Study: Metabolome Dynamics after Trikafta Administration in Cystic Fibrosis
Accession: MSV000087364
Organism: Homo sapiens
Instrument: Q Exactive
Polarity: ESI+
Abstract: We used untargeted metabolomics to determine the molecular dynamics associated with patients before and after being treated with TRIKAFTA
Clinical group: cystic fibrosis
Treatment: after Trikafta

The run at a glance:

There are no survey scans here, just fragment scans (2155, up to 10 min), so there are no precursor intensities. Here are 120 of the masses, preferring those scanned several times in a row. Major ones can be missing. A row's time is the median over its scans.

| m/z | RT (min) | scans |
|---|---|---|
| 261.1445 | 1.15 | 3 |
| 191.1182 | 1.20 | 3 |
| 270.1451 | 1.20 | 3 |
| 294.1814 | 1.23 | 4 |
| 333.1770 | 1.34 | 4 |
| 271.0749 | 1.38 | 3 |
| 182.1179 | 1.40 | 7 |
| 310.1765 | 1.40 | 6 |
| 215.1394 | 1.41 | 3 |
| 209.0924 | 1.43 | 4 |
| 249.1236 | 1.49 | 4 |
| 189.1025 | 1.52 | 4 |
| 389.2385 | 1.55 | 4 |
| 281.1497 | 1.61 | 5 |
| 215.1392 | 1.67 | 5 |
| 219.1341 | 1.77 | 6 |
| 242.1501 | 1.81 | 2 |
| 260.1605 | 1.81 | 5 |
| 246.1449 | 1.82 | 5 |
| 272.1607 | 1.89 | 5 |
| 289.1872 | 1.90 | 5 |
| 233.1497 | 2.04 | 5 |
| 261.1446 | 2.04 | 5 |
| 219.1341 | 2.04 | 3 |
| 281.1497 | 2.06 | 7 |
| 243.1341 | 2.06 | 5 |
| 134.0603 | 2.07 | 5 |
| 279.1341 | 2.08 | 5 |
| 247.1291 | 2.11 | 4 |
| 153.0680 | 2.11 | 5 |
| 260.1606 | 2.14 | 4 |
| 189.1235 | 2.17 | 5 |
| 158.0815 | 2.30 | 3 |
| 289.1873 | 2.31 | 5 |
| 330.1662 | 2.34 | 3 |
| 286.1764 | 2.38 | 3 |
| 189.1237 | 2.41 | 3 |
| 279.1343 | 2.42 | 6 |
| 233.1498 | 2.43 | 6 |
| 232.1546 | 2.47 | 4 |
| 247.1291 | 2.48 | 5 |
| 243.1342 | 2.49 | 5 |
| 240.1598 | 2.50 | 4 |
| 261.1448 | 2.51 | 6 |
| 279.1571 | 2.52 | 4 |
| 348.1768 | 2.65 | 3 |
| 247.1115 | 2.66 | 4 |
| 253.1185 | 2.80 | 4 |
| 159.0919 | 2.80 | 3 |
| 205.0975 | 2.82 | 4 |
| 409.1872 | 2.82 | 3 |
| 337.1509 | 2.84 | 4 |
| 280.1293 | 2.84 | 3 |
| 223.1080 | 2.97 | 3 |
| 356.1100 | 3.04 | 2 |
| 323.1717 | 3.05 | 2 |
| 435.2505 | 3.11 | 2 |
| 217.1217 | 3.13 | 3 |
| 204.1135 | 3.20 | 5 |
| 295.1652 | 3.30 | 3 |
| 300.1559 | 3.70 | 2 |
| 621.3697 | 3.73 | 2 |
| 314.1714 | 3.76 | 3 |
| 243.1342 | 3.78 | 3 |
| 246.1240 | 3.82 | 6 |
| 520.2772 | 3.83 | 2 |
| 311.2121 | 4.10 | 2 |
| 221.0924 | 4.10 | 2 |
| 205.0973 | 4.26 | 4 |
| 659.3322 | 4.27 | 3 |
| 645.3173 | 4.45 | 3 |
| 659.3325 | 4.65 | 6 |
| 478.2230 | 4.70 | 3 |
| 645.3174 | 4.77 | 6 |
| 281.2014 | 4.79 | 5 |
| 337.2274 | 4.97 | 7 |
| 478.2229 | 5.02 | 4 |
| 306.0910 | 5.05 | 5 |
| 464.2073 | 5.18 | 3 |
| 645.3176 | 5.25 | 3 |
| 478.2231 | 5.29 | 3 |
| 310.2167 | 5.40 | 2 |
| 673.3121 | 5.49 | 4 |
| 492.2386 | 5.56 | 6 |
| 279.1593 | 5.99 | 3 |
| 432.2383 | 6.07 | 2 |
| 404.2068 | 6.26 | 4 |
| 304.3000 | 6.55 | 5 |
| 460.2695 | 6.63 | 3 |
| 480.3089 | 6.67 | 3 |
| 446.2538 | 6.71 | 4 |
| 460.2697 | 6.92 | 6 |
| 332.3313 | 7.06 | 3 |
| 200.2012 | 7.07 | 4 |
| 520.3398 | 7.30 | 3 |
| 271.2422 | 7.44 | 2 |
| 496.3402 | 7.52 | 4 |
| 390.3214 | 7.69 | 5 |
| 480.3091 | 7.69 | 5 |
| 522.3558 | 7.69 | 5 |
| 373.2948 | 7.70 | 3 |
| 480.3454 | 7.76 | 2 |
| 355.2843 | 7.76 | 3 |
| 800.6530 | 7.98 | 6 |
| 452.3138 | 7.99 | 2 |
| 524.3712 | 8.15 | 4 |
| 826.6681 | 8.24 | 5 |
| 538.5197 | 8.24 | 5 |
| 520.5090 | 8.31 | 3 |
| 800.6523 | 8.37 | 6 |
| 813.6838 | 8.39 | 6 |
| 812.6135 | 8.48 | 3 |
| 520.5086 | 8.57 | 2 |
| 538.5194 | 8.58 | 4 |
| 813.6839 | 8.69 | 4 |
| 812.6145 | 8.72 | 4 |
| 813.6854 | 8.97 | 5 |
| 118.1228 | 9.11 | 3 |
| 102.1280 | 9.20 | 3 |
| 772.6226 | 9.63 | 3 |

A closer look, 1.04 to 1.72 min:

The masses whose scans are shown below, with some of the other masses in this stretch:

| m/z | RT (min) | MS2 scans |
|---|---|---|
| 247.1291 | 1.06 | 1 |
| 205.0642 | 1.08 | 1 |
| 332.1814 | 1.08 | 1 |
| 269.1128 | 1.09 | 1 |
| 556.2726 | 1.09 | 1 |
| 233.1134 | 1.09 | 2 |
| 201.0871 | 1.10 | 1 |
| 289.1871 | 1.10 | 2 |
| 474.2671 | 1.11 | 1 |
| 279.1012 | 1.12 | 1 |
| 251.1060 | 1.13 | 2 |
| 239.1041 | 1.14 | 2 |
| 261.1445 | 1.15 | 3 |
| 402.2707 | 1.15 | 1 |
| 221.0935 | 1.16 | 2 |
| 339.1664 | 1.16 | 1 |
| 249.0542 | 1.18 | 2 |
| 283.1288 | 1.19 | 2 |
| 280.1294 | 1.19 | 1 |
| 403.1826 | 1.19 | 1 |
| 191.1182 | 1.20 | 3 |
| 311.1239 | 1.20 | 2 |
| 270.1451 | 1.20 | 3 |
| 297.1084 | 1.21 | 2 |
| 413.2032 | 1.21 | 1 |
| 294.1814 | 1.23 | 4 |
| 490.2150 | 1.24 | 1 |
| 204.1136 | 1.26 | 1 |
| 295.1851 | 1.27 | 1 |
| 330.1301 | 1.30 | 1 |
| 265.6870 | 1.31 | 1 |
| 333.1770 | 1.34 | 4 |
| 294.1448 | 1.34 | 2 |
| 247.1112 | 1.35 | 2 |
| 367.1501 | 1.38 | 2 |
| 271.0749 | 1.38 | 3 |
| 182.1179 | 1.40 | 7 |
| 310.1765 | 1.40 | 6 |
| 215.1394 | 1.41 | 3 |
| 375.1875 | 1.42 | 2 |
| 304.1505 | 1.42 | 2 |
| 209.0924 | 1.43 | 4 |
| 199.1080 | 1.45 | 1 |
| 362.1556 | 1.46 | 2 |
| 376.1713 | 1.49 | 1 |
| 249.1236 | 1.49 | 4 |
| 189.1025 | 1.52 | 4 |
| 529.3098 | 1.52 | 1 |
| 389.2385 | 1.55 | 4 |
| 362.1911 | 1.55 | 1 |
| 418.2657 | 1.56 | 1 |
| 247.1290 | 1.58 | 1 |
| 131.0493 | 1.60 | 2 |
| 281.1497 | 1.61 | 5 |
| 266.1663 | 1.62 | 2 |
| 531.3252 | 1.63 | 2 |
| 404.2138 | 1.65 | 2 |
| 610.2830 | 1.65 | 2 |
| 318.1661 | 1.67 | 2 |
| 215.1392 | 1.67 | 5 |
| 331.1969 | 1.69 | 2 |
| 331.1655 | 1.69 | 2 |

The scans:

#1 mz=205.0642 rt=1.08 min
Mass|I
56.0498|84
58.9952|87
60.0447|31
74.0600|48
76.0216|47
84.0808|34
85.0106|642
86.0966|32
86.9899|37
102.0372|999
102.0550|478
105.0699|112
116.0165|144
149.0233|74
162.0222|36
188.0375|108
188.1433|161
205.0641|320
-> Likely formula C7H12N2O3S ([M+H]+, ion C7H13N2O3S+). Likely class: Carboxylic acids and derivatives.
Fragment ions:
- 205.0641: precursor
- 188.0375: C7H10NO3S+ loss of NH3
- 116.0165: C4H6NOS+ loss of C3H7NO2
- 102.0550: C4H8NO2+
- 102.0372: C4H8NS+
- 85.0106: C4H5S+
- 76.0216: C2H6NS+
- 74.0600: C3H8NO+
- 58.9952: C2H3S+
- 56.0498: C3H6N+
Structure candidates for C7H12N2O3S [M+H]+, most likely first:
- 2-[(2-methyl-1,3-thiazolidine-4-carbonyl)amino]acetic acid, CC1NC(C(=O)NCC(=O)O)CS1 (0.24)
- C=CSCC(N)C(=O)NCC(=O)O (in silico) (0.04)
- none of these (0.72)

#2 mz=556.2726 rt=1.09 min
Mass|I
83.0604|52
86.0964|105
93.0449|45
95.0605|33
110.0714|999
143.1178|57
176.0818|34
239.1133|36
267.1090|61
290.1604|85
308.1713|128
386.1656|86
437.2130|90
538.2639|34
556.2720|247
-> Likely formula C23H37N7O9 ([M+H]+, ion C23H38N7O9+). Likely class: Polypeptides.
Fragment ions:
- 556.2720: precursor
- 437.2130: C19H29N6O6+
- 267.1090: C11H15N4O4+
- 143.1178: C7H15N2O+
- 110.0714: C5H8N3+
- 93.0449: C5H5N2+
- 86.0964: C5H12N+
- 83.0604: C4H7N2+

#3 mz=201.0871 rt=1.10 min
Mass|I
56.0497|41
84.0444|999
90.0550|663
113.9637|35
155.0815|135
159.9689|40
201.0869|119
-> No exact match. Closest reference: Pyroglutamylglycine, O=C(O)CNC(=O)C1CCC(=O)N1 ([M+H]+ 187.0713), shifted by +14.0157 (+CH2). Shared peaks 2, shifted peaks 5. That gives C8H12N2O4 ([M+H]+). Treat the relationship as a lead only.
Fragment ions:
- 201.0869: precursor
- 155.0815: C7H11N2O2+ loss of CH2O2
- 90.0550: C3H8NO2+
- 84.0444: C4H6NO+
- 56.0497: C3H6N+

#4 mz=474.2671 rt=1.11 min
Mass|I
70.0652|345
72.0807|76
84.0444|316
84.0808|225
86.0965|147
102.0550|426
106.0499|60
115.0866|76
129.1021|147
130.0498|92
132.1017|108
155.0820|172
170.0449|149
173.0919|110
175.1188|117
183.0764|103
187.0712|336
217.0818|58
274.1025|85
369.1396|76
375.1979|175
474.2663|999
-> By mass alone: 173.0919 C7H13N2O3+, 170.0449 C7H8NO4+, 155.0820 C7H11N2O2+, 132.1017 C6H14NO2+, 130.0498 C5H8NO3+, 129.1021 C6H13N2O+, 115.0866 C5H11N2O+, 106.0499 C3H8NO3+, 102.0550 C4H8NO2+, 86.0965 C5H12N+, 84.0808 C5H10N+, 84.0444 C4H6NO+, 72.0807 C4H10N+, 70.0652 C4H8N+. Often a marker: 86.0965 (leucine or isoleucine immonium), 84.0808 (lysine or pipecolate immonium), 84.0444 (glutamate or glutamine fragment); isomers are possible.

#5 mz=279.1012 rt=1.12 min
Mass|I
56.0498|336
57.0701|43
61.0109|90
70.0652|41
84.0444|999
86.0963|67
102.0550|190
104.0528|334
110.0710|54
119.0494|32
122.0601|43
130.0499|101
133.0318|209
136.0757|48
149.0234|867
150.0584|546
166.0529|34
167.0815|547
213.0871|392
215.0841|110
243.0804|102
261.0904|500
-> The ion is C10H19N2O5S+. Likely class: Carboxylic acids and derivatives.
Fragment ions:
- 261.0904: C10H17N2O4S+ loss of H2O
- 243.0804: C10H15N2O3S+ loss of 2 H2O
- 215.0841: C9H15N2O2S+ loss of CH2O2 + H2O
- 213.0871: C9H13N2O4+
- 167.0815: C8H11N2O2+
- 150.0584: C5H12NO2S+
- 149.0234: C8H5O3+
- 136.0757: C8H10NO+
- 133.0318: C5H9O2S+
- 130.0499: C5H8NO3+
- 122.0601: C7H8NO+
- 104.0528: C4H10NS+
- 102.0550: C4H8NO2+
- 86.0963: C5H12N+
- 84.0444: C4H6NO+
- 70.0652: C4H8N+
- 61.0109: C2H5S+
- 57.0701: C4H9+
- 56.0498: C3H6N+

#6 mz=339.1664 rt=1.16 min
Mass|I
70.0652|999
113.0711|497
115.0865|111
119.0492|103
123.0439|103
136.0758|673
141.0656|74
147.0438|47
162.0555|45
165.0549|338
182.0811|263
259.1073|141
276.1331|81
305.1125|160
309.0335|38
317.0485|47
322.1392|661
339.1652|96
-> Likely formula C15H22N4O5 ([M+H]+, ion C15H23N4O5+). Likely class: Carboxylic acids and derivatives.
Fragment ions:
- 339.1652: precursor
- 322.1392: C15H20N3O5+ loss of NH3
- 259.1073: C14H15N2O3+
- 182.0811: C9H12NO3+
- 165.0549: C9H9O3+
- 162.0555: C9H8NO2+
- 147.0438: C9H7O2+
- 141.0656: C6H9N2O2+
- 136.0758: C8H10NO+
- 123.0439: C7H7O2+
- 119.0492: C8H7O+
- 115.0865: C5H11N2O+
- 113.0711: C5H9N2O+
- 70.0652: C4H8N+
Structure candidates for C15H22N4O5 [M+H]+, most likely first:
- NC(=O)NCCCC(N)C(=O)NC(Cc1ccc(O)cc1)C(=O)O (in silico) (0.21)
- none of these (0.79)

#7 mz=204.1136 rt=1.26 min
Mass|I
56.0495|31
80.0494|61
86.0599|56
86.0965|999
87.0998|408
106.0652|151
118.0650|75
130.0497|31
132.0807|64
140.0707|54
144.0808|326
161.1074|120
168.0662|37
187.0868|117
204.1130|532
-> Ion formula probably C11H14N3O+.

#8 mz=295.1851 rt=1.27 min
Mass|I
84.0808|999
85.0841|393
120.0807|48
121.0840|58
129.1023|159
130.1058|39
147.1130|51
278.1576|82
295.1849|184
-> Tentatively Lysylphenylalanine, NCCCCC(N)C(=O)NC(Cc1ccccc1)C(=O)O or a related isomer (C15H23N3O3, [M+H]+). Likely class: Carboxylic acids and derivatives. What was isolated is the M+1 isotope of that ion.

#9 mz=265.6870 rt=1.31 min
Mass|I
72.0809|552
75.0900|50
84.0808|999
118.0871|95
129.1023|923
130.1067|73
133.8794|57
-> Not annotated.

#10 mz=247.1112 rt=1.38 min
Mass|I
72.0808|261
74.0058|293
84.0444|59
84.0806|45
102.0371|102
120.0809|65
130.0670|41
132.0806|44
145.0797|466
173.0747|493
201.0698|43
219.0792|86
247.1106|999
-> Ion formula probably C10H19N2O3S+. Likely class: Carboxylic acids and derivatives.
Fragment ions:
- 247.1106: precursor
- 219.0792: C8H15N2O3S+ loss of C2H4
- 201.0698: C8H13N2O2S+ loss of C2H6O
- 173.0747: C7H13N2OS+ loss of C3H6O2
- 145.0797: C6H13N2S+
- 132.0806: C9H10N+
- 120.0809: C8H10N+
- 102.0371: C4H8NS+
- 84.0806: C5H10N+
- 84.0444: C4H6NO+
- 74.0058: C2H4NS+
- 72.0808: C4H10N+

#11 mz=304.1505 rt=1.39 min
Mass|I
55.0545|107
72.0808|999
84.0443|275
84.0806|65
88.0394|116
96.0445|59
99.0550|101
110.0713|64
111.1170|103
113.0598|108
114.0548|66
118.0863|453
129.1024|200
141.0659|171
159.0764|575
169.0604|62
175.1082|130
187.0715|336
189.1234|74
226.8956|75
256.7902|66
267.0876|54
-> Likely formula C12H21N3O6 ([M+H]+, ion C12H22N3O6+).
Fragment ions:
- 189.1234: C8H17N2O3+
- 187.0715: C7H11N2O4+
- 175.1082: C7H15N2O3+
- 169.0604: C7H9N2O3+
- 159.0764: C6H11N2O3+
- 141.0659: C6H9N2O2+
- 129.1024: C6H13N2O+
- 118.0863: C5H12NO2+
- 114.0548: C5H8NO2+
- 113.0598: C6H9O2+
- 111.1170: C8H15+
- 110.0713: C5H8N3+
- 99.0550: C4H7N2O+
- 96.0445: C5H6NO+
- 88.0394: C3H6NO2+
- 84.0806: C5H10N+
- 84.0443: C4H6NO+
- 72.0808: C4H10N+
- 55.0545: C4H7+
Structure candidates for C12H21N3O6 [M+H]+, most likely first:
- Asp-Ala-Val, CC(NC(=O)C(N)CC(=O)O)C(=O)NC(C(=O)O)C(C)C (0.26)
- none of these (0.74)

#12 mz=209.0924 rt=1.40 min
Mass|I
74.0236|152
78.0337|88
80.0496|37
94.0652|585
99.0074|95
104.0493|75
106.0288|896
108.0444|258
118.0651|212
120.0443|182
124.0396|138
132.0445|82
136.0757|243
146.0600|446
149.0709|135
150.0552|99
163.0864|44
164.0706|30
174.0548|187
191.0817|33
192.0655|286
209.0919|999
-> C10H12N2O3, seen as [M+H]+; assigned to Kynurenine, Nc1ccccc1C(=O)CC(N)C(=O)O. Likely class: Organooxygen compounds.
Fragment ions:
- 209.0919: precursor
- 192.0655: C10H10NO3+ loss of NH3
- 174.0548: C10H8NO2+ loss of H2O + NH3
- 163.0864: C9H11N2O+ loss of CH2O2
- 150.0552: C8H8NO2+ loss of C2H5NO
- 149.0709: C8H9N2O+ loss of C2H4O2
- 146.0600: C9H8NO+ loss of CH5NO2
- 136.0757: C8H10NO+ (piece *CC(=O)c1ccccc1N)
- 132.0445: C8H6NO+ loss of C2H7NO2
- 124.0396: C6H6NO2+ loss of C4H7NO
- 120.0443: C7H6NO+ (piece *C(=O)c1ccccc1N)
- 118.0651: C8H8N+ loss of C2H5NO3
- 108.0444: C6H6NO+
- 106.0288: C6H4NO+
- 104.0493: C7H6N+
- 99.0074: C4H3O3+
- 94.0652: C6H8N+ (piece *c1ccccc1N)
- 80.0496: C5H6N+
- 78.0337: C5H4N+
- 74.0236: C2H4NO2+
Structure candidates for C10H12N2O3 [M+H]+, most likely first:
- Kynurenine, Nc1ccccc1C(=O)CC(N)C(=O)O (1.00)
- none of these (0.00)

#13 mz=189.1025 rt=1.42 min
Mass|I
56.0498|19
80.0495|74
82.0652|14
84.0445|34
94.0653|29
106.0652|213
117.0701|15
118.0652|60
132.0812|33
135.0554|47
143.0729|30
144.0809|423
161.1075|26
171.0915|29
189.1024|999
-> The ion is C11H13N2O+.
Fragment ions:
- 189.1024: precursor
- 171.0915: C11H11N2+ loss of H2O
- 161.1075: C10H13N2+ loss of CO
- 144.0809: C10H10N+ loss of CH3NO
- 135.0554: C7H7N2O+ loss of C4H6
- 132.0812: C9H10N+ loss of C2H3NO
- 118.0652: C8H8N+ loss of C3H5NO
- 106.0652: C7H8N+ loss of C4H5NO
- 94.0653: C6H8N+ loss of C5H5NO
- 84.0445: C4H6NO+
- 80.0495: C5H6N+
- 56.0498: C3H6N+
Structure candidates for C11H12N2O [M+H]+, most likely first:
- N'-Formylanatabine, O=CN1CC=CCC1c1cccnc1 (0.20)
- none of these (0.80)

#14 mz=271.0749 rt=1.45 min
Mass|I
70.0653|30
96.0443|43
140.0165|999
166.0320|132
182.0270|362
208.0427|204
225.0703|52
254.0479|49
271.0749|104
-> [M+H]+ of C11H14N2O4S, probably 3-(Cystein-S-yl)paracetamol, CC(=O)Nc1ccc(O)c(SCC(N)C(=O)O)c1. Likely class: Carboxylic acids and derivatives.
Fragment ions:
- 271.0749: precursor
- 254.0479: C11H12NO4S+ loss of NH3
- 208.0427: C10H10NO2S+ loss of CH5NO2
- 182.0270: C8H8NO2S+ (piece *Sc1cc(NC(C)=O)ccc1O)
- 166.0320: C8H8NOS+
- 140.0165: C6H6NOS+
- 96.0443: C5H6NO+
Structure candidates for C11H14N2O4S [M+H]+, most likely first:
- 3-(Cystein-S-yl)paracetamol, CC(=O)Nc1ccc(O)c(SCC(N)C(=O)O)c1 (0.75)
- CC(=O)Nc1ccc(O)cc1SCC(N)C(=O)O (0.04)
- none of these (0.21)

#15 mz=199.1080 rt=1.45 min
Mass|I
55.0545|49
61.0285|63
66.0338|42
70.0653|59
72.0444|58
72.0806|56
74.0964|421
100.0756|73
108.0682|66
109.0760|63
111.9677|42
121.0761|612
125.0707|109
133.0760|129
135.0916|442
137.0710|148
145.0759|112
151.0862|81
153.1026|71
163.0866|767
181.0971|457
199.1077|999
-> Likely formula C9H14N2O3 ([M+H]+, ion C9H15N2O3+). Likely class: Diazines.
Fragment ions:
- 199.1077: precursor
- 181.0971: C9H13N2O2+ loss of H2O
- 163.0866: C9H11N2O+ loss of 2 H2O
- 153.1026: C8H13N2O+ loss of CH2O2
- 151.0862: C8H11N2O+ loss of CH4O2
- 145.0759: C9H9N2+ loss of 3 H2O
- 137.0710: C7H9N2O+ loss of C2H6O2
- 135.0916: C8H11N2+ loss of CH2O2 + H2O
- 133.0760: C8H9N2+
- 125.0707: C6H9N2O+ loss of C3H6O2
- 121.0761: C7H9N2+ loss of C2H6O3
- 109.0760: C6H9N2+ loss of C3H6O3
- 100.0756: C5H10NO+ loss of C4H5NO2
- 74.0964: C4H12N+
- 72.0806: C4H10N+
- 72.0444: C3H6NO+
- 70.0653: C4H8N+
- 66.0338: C4H4N+
- 61.0285: C2H5O2+
- 55.0545: C4H7+
Structure candidates for C9H14N2O3 [M+H]+, most likely first:
- 2-Methyl-3-(2',3',4'-trihydroxybutyl)pyrazine, Cc1nccnc1CC(O)C(O)CO (0.26)
- 4-(6-methylpyrazin-2-yl)butane-1,2,3-triol, Cc1cncc(CC(O)C(O)CO)n1 (0.22)
- none of these (0.52)

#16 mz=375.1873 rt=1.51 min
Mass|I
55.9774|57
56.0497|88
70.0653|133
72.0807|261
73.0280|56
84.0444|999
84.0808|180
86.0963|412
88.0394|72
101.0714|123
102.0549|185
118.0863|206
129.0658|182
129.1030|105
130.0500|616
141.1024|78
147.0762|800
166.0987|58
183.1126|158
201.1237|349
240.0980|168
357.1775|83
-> Tentatively Leu-Asp-Gln, CC(C)CC(N)C(=O)NC(CC(=O)O)C(=O)NC(CCC(N)=O)C(=O)O or a related isomer (C15H26N4O7, [M+H]+).
Fragment ions:
- 357.1775: C15H25N4O6+ loss of H2O
- 240.0980: C10H14N3O4+
- 201.1237: C9H17N2O3+
- 183.1126: C9H15N2O2+
- 147.0762: C5H11N2O3+
- 141.1024: C7H13N2O+
- 130.0500: C5H8NO3+
- 129.1030: C6H13N2O+
- 129.0658: C5H9N2O2+
- 118.0863: C5H12NO2+
- 102.0549: C4H8NO2+
- 101.0714: C4H9N2O+
- 88.0394: C3H6NO2+
- 86.0963: C5H12N+
- 84.0808: C5H10N+
- 84.0444: C4H6NO+
- 73.0280: C3H5O2+
- 72.0807: C4H10N+
- 70.0653: C4H8N+
- 56.0497: C3H6N+

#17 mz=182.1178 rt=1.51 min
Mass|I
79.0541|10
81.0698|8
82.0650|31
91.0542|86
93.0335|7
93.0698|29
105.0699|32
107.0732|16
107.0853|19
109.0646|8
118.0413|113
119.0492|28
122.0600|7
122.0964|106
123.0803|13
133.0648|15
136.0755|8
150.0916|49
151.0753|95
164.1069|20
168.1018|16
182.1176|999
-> Tentative: Methylecgonidine (C10H15NO2, [M+H]+), C12CCC(CC=C1C(=O)OC)N2C, or a close isomer. Class: Organoheterocyclic compounds > Pyrrolidines.
Fragment ions:
- 182.1176: precursor
- 164.1069: C10H14NO+ loss of H2O
- 151.0753: C9H11O2+ loss of CH5N
- 150.0916: C9H12NO+ loss of CH4O
- 133.0648: C9H9O+
- 122.0964: C8H12N+ loss of C2H4O2
- 119.0492: C8H7O+
- 118.0413: C8H6O+•
- 105.0699: C8H9+ loss of C2H7NO2
- 91.0542: C7H7+ loss of C3H9NO2

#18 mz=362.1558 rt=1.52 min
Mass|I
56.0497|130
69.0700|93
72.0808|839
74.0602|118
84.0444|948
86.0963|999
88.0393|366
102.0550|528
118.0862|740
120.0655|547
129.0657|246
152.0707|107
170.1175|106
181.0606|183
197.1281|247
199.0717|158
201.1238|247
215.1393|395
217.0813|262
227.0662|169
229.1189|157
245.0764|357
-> Likely formula C14H23N3O8 ([M+H]+, ion C14H24N3O8+).
Fragment ions:
- 245.0764: C9H13N2O6+
- 229.1189: C10H17N2O4+
- 227.0662: C9H11N2O5+
- 217.0813: C8H13N2O5+
- 215.1393: C10H19N2O3+
- 201.1238: C9H17N2O3+
- 199.0717: C8H11N2O4+
- 197.1281: C10H17N2O2+
- 181.0606: C8H9N2O3+
- 170.1175: C9H16NO2+
- 152.0707: C8H10NO2+
- 129.0657: C5H9N2O2+
- 120.0655: C4H10NO3+
- 118.0862: C5H12NO2+
- 102.0550: C4H8NO2+
- 88.0393: C3H6NO2+
- 86.0963: C5H12N+
- 84.0444: C4H6NO+
- 74.0602: C3H8NO+
- 72.0808: C4H10N+
- 69.0700: C5H9+
- 56.0497: C3H6N+

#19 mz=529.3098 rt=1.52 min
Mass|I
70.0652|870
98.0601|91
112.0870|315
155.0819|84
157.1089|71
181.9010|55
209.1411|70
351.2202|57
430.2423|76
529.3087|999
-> Likely formula C22H40N8O7 ([M+H]+, ion C22H41N8O7+). Likely class: Polypeptides.
Fragment ions:
- 529.3087: precursor
- 157.1089: C6H13N4O+
- 155.0819: C7H11N2O2+
- 112.0870: C5H10N3+
- 98.0601: C5H8NO+
- 70.0652: C4H8N+
Structure candidates for C22H40N8O7 [M+H]+, most likely first:
- CC(C)C(NC(=O)C(NC(=O)CNC(=O)C1CCCN1C(=O)C(N)CCCNC(=N)N)C(C)O)C(=O)O (in silico) (0.11)
- none of these (0.89)

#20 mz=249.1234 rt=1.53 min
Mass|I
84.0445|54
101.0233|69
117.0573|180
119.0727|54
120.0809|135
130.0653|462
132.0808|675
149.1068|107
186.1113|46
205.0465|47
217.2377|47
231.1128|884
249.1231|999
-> Likely formula C13H16N2O3 ([M+H]+, ion C13H17N2O3+). Likely class: Pyridines and derivatives.
Fragment ions:
- 249.1231: precursor
- 231.1128: C13H15N2O2+ loss of H2O
- 149.1068: C9H13N2+
- 132.0808: C9H10N+
- 130.0653: C9H8N+
- 120.0809: C8H10N+
- 117.0573: C8H7N+•
- 101.0233: C4H5O3+
- 84.0445: C4H6NO+
Structure candidates for C13H16N2O3 [M+H]+, most likely first:
- 4-oxo-4-(2-pyridin-3-ylpyrrolidin-1-yl)butanoic acid, O=C(O)CCC(=O)N1CCCC1c1cccnc1 (in silico) (0.18)
- none of these (0.82)

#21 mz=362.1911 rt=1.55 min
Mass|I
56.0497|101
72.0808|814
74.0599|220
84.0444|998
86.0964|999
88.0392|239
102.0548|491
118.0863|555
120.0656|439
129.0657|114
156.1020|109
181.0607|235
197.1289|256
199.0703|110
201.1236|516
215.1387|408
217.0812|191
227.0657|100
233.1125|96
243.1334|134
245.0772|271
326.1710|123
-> Neutral losses: 2 H2O to 326.1710. By mass alone: 156.1020 C8H14NO2+, 129.0657 C5H9N2O2+, 120.0656 C4H10NO3+, 118.0863 C5H12NO2+, 102.0548 C4H8NO2+, 88.0392 C3H6NO2+, 86.0964 C5H12N+, 84.0444 C4H6NO+, 74.0599 C3H8NO+, 72.0808 C4H10N+, 56.0497 C3H6N+. Often a marker: 86.0964 (leucine or isoleucine immonium), 84.0444 (glutamate or glutamine fragment); isomers are possible.

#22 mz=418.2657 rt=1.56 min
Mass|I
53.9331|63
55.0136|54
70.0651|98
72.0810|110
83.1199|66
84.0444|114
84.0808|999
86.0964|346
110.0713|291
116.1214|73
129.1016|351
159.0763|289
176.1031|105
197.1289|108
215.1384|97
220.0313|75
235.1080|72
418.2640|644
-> Likely formula C18H35N5O6 ([M+H]+, ion C18H36N5O6+). Likely class: Polypeptides.
Fragment ions:
- 418.2640: precursor
- 215.1384: C10H19N2O3+
- 197.1289: C10H17N2O2+
- 176.1031: C6H14N3O3+
- 159.0763: C6H11N2O3+
- 129.1016: C6H13N2O+
- 110.0713: C5H8N3+
- 86.0964: C5H12N+
- 84.0808: C5H10N+
- 84.0444: C4H6NO+
- 72.0810: C4H10N+
- 70.0651: C4H8N+
Structure candidates for C18H35N5O6 [M+H]+, most likely first:
- CC(C)CC(NC(=O)C(NC(=O)CNC(=O)C(N)CCCCN)C(C)O)C(=O)O (in silico) (0.07)
- CCC(C)C(NC(=O)C(NC(=O)CNC(=O)C(N)CCCCN)C(C)O)C(=O)O (in silico) (0.03)
- none of these (0.90)

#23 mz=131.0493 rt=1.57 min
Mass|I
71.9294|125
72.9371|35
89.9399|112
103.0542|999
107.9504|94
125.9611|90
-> Cinnamic acid, C9H8O2, [M+H-H2O]+, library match (level 2). SMILES C(=O)(O)C=Cc1ccccc1. Class: Cinnamic acids and derivatives.
Fragment ions:
- 103.0542: C8H7+ loss of CO

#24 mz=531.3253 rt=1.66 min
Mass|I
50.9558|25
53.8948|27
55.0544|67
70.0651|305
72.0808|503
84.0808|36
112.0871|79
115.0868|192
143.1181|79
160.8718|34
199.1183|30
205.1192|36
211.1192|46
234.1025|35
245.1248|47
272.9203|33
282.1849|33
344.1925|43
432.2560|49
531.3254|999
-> Likely formula C22H42N8O7 ([M+H]+, ion C22H43N8O7+). Likely class: Carboxylic acids and derivatives.
Fragment ions:
- 531.3254: precursor
- 432.2560: C17H34N7O6+ loss of C5H9NO
- 344.1925: C14H26N5O5+
- 245.1248: C9H17N4O4+
- 234.1025: C15H12N3+
- 211.1192: C9H15N4O2+
- 199.1183: C8H15N4O2+
- 143.1181: C7H15N2O+
- 115.0868: C5H11N2O+
- 112.0871: C5H10N3+
- 84.0808: C5H10N+
- 72.0808: C4H10N+
- 70.0651: C4H8N+
- 55.0544: C4H7+
Structure candidates for C22H42N8O7 [M+H]+, most likely first:
- CC(NC(=O)C(N)C(C)C)C(=O)NC(CCCNC(=N)N)C(=O)NC(CO)C(=O)NC(C(=O)O)C(C)C (in silico) (0.16)
- none of these (0.84)

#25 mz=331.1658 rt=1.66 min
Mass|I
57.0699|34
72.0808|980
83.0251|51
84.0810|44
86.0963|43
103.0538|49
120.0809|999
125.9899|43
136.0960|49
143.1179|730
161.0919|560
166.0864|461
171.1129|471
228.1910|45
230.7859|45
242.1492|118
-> The ion is C18H23N2O4+. Likely class: Carboxylic acids and derivatives.
Fragment ions:
- 171.1129: C8H15N2O2+
- 166.0864: C9H12NO2+
- 161.0919: C6H13N2O3+
- 143.1179: C7H15N2O+
- 136.0960: C5H14NO3+
- 120.0809: C8H10N+
- 103.0538: C8H7+
- 86.0963: C5H12N+
- 84.0810: C5H10N+
- 72.0808: C4H10N+
Structure candidates for C9H11NO2 [2M+H]+, most likely first:
- Phenylalanine, NC(Cc1ccccc1)C(=O)O (0.23)
- none of these (0.77)

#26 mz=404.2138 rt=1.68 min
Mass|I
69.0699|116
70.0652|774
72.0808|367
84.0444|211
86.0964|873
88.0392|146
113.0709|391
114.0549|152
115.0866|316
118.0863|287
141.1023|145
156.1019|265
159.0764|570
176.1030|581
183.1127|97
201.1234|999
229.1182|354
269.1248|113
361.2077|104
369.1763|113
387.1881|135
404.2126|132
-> Likely formula C16H29N5O7 ([M+H]+, ion C16H30N5O7+). Likely class: Polypeptides.
Fragment ions:
- 404.2126: precursor
- 387.1881: C16H27N4O7+ loss of NH3
- 369.1763: C16H25N4O6+ loss of H2O + NH3
- 361.2077: C15H29N4O6+ loss of HNCO
- 269.1248: C11H17N4O4+
- 229.1182: C10H17N2O4+
- 201.1234: C9H17N2O3+
- 183.1127: C9H15N2O2+
- 176.1030: C6H14N3O3+
- 159.0764: C6H11N2O3+
- 156.1019: C8H14NO2+
- 141.1023: C7H13N2O+
- 118.0863: C5H12NO2+
- 115.0866: C5H11N2O+
- 114.0549: C5H8NO2+
- 113.0709: C5H9N2O+
- 88.0392: C3H6NO2+
- 86.0964: C5H12N+
- 84.0444: C4H6NO+
- 72.0808: C4H10N+
- 70.0652: C4H8N+
- 69.0699: C5H9+
Structure candidates for C16H29N5O7 [M+H]+, most likely first:
- CCC(C)C(NC(=O)C(N)CC(=O)O)C(=O)NC(CCCNC(N)=O)C(=O)O (in silico) (0.11)
- CC(C)CC(NC(=O)C(N)CC(=O)O)C(=O)NC(CCCNC(N)=O)C(=O)O (in silico) (0.03)
- none of these (0.86)

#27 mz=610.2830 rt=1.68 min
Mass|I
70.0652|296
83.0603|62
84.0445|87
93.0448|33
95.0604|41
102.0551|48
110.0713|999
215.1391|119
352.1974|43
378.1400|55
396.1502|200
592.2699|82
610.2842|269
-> Likely formula C26H39N7O10 ([M+H]+, ion C26H40N7O10+). Likely class: Polypeptides.
Fragment ions:
- 610.2842: precursor
- 396.1502: C16H22N5O7+
- 215.1391: C10H19N2O3+
- 110.0713: C5H8N3+
- 102.0551: C4H8NO2+
- 95.0604: C5H7N2+
- 84.0445: C4H6NO+
- 83.0603: C4H7N2+
- 70.0652: C4H8N+
Structure candidates for C26H39N7O10 [M+H]+, most likely first:
- CC(C)C(NC(=O)C1CCCN1C(=O)C(Cc1cnc[nH]1)NC(=O)C(CCC(=O)O)NC(=O)C(N)CCC(=O)O)C(=O)O (in silico) (0.20)
- none of these (0.80)

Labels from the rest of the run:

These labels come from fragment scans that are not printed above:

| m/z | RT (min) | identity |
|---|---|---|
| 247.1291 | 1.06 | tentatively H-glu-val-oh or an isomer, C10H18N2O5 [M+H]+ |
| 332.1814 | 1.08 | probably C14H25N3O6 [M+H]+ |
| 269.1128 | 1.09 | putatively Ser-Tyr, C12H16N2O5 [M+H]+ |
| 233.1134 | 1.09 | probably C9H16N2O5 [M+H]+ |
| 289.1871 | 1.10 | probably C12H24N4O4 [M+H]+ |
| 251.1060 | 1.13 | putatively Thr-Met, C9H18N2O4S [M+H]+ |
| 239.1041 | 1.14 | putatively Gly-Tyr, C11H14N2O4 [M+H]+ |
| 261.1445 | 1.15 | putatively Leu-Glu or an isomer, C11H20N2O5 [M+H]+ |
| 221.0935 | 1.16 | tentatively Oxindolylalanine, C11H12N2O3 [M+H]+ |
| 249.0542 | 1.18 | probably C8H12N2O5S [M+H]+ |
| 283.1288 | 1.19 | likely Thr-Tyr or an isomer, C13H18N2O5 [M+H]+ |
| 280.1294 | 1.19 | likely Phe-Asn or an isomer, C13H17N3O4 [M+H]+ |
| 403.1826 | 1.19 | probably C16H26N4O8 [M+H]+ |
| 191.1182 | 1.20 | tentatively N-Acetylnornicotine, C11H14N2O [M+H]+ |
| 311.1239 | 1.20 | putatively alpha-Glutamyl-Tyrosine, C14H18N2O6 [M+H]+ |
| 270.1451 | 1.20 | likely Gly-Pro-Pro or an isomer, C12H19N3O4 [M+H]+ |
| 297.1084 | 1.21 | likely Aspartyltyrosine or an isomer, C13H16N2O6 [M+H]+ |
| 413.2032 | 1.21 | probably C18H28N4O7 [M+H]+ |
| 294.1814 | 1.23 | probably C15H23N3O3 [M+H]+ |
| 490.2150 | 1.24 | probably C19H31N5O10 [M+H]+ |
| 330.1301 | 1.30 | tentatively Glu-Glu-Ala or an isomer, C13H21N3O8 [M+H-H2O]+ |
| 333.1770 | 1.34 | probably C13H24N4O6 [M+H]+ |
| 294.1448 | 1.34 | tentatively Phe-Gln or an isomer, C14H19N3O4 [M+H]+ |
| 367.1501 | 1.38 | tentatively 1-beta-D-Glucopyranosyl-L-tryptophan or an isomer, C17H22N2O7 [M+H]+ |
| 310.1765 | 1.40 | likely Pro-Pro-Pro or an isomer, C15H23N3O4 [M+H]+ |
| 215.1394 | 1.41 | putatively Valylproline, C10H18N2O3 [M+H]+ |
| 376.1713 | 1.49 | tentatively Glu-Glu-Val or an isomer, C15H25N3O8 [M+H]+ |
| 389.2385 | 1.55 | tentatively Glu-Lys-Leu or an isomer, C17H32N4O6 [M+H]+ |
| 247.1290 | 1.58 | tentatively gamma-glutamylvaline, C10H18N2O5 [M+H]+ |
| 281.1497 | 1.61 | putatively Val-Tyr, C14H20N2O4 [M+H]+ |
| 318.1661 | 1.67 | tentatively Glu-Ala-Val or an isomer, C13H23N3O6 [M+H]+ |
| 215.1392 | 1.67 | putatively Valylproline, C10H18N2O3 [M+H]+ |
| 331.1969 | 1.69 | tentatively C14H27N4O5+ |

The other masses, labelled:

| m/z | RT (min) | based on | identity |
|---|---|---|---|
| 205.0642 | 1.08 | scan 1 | probably C7H12N2O3S [M+H]+ |
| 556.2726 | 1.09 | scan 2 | probably C23H37N7O9 [M+H]+ |
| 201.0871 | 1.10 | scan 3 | probably C8H12N2O4 [M+H]+ |
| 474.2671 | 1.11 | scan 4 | no label |
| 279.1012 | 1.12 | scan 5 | C10H19N2O5S+ |
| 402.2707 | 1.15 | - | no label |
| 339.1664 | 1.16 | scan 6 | probably C15H22N4O5 [M+H]+ |
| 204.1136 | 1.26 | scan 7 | tentatively C11H14N3O+ |
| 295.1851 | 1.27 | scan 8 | perhaps an isotope peak of C15H24N3O3+ |
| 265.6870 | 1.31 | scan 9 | no label |
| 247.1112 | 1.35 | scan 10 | tentatively C10H19N2O3S+ |
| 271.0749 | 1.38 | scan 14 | likely 3-(Cystein-S-yl)paracetamol, C11H14N2O4S [M+H]+ |
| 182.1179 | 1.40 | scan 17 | tentatively Methylecgonidine or an isomer, C10H15NO2 [M+H]+ |
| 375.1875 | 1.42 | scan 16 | tentatively Leu-Asp-Gln or an isomer, C15H26N4O7 [M+H]+ |
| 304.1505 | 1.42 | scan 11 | probably C12H21N3O6 [M+H]+ |
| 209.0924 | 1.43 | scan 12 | Kynurenine, C10H12N2O3 [M+H]+ |
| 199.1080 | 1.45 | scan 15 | probably C9H14N2O3 [M+H]+ |
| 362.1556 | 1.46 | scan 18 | probably C14H23N3O8 [M+H]+ |
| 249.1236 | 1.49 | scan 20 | probably C13H16N2O3 [M+H]+ |
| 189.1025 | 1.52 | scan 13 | C11H13N2O+ |
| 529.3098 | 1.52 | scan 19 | probably C22H40N8O7 [M+H]+ |
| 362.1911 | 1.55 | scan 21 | no label |
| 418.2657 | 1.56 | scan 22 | probably C18H35N5O6 [M+H]+ |
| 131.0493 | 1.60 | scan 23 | putatively Cinnamic acid, C9H8O2 [M+H-H2O]+ |
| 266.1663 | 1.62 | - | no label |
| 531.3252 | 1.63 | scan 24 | probably C22H42N8O7 [M+H]+ |
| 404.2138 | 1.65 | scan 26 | probably C16H29N5O7 [M+H]+ |
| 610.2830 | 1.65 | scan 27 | probably C26H39N7O10 [M+H]+ |
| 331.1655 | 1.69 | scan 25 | C18H23N2O4+ |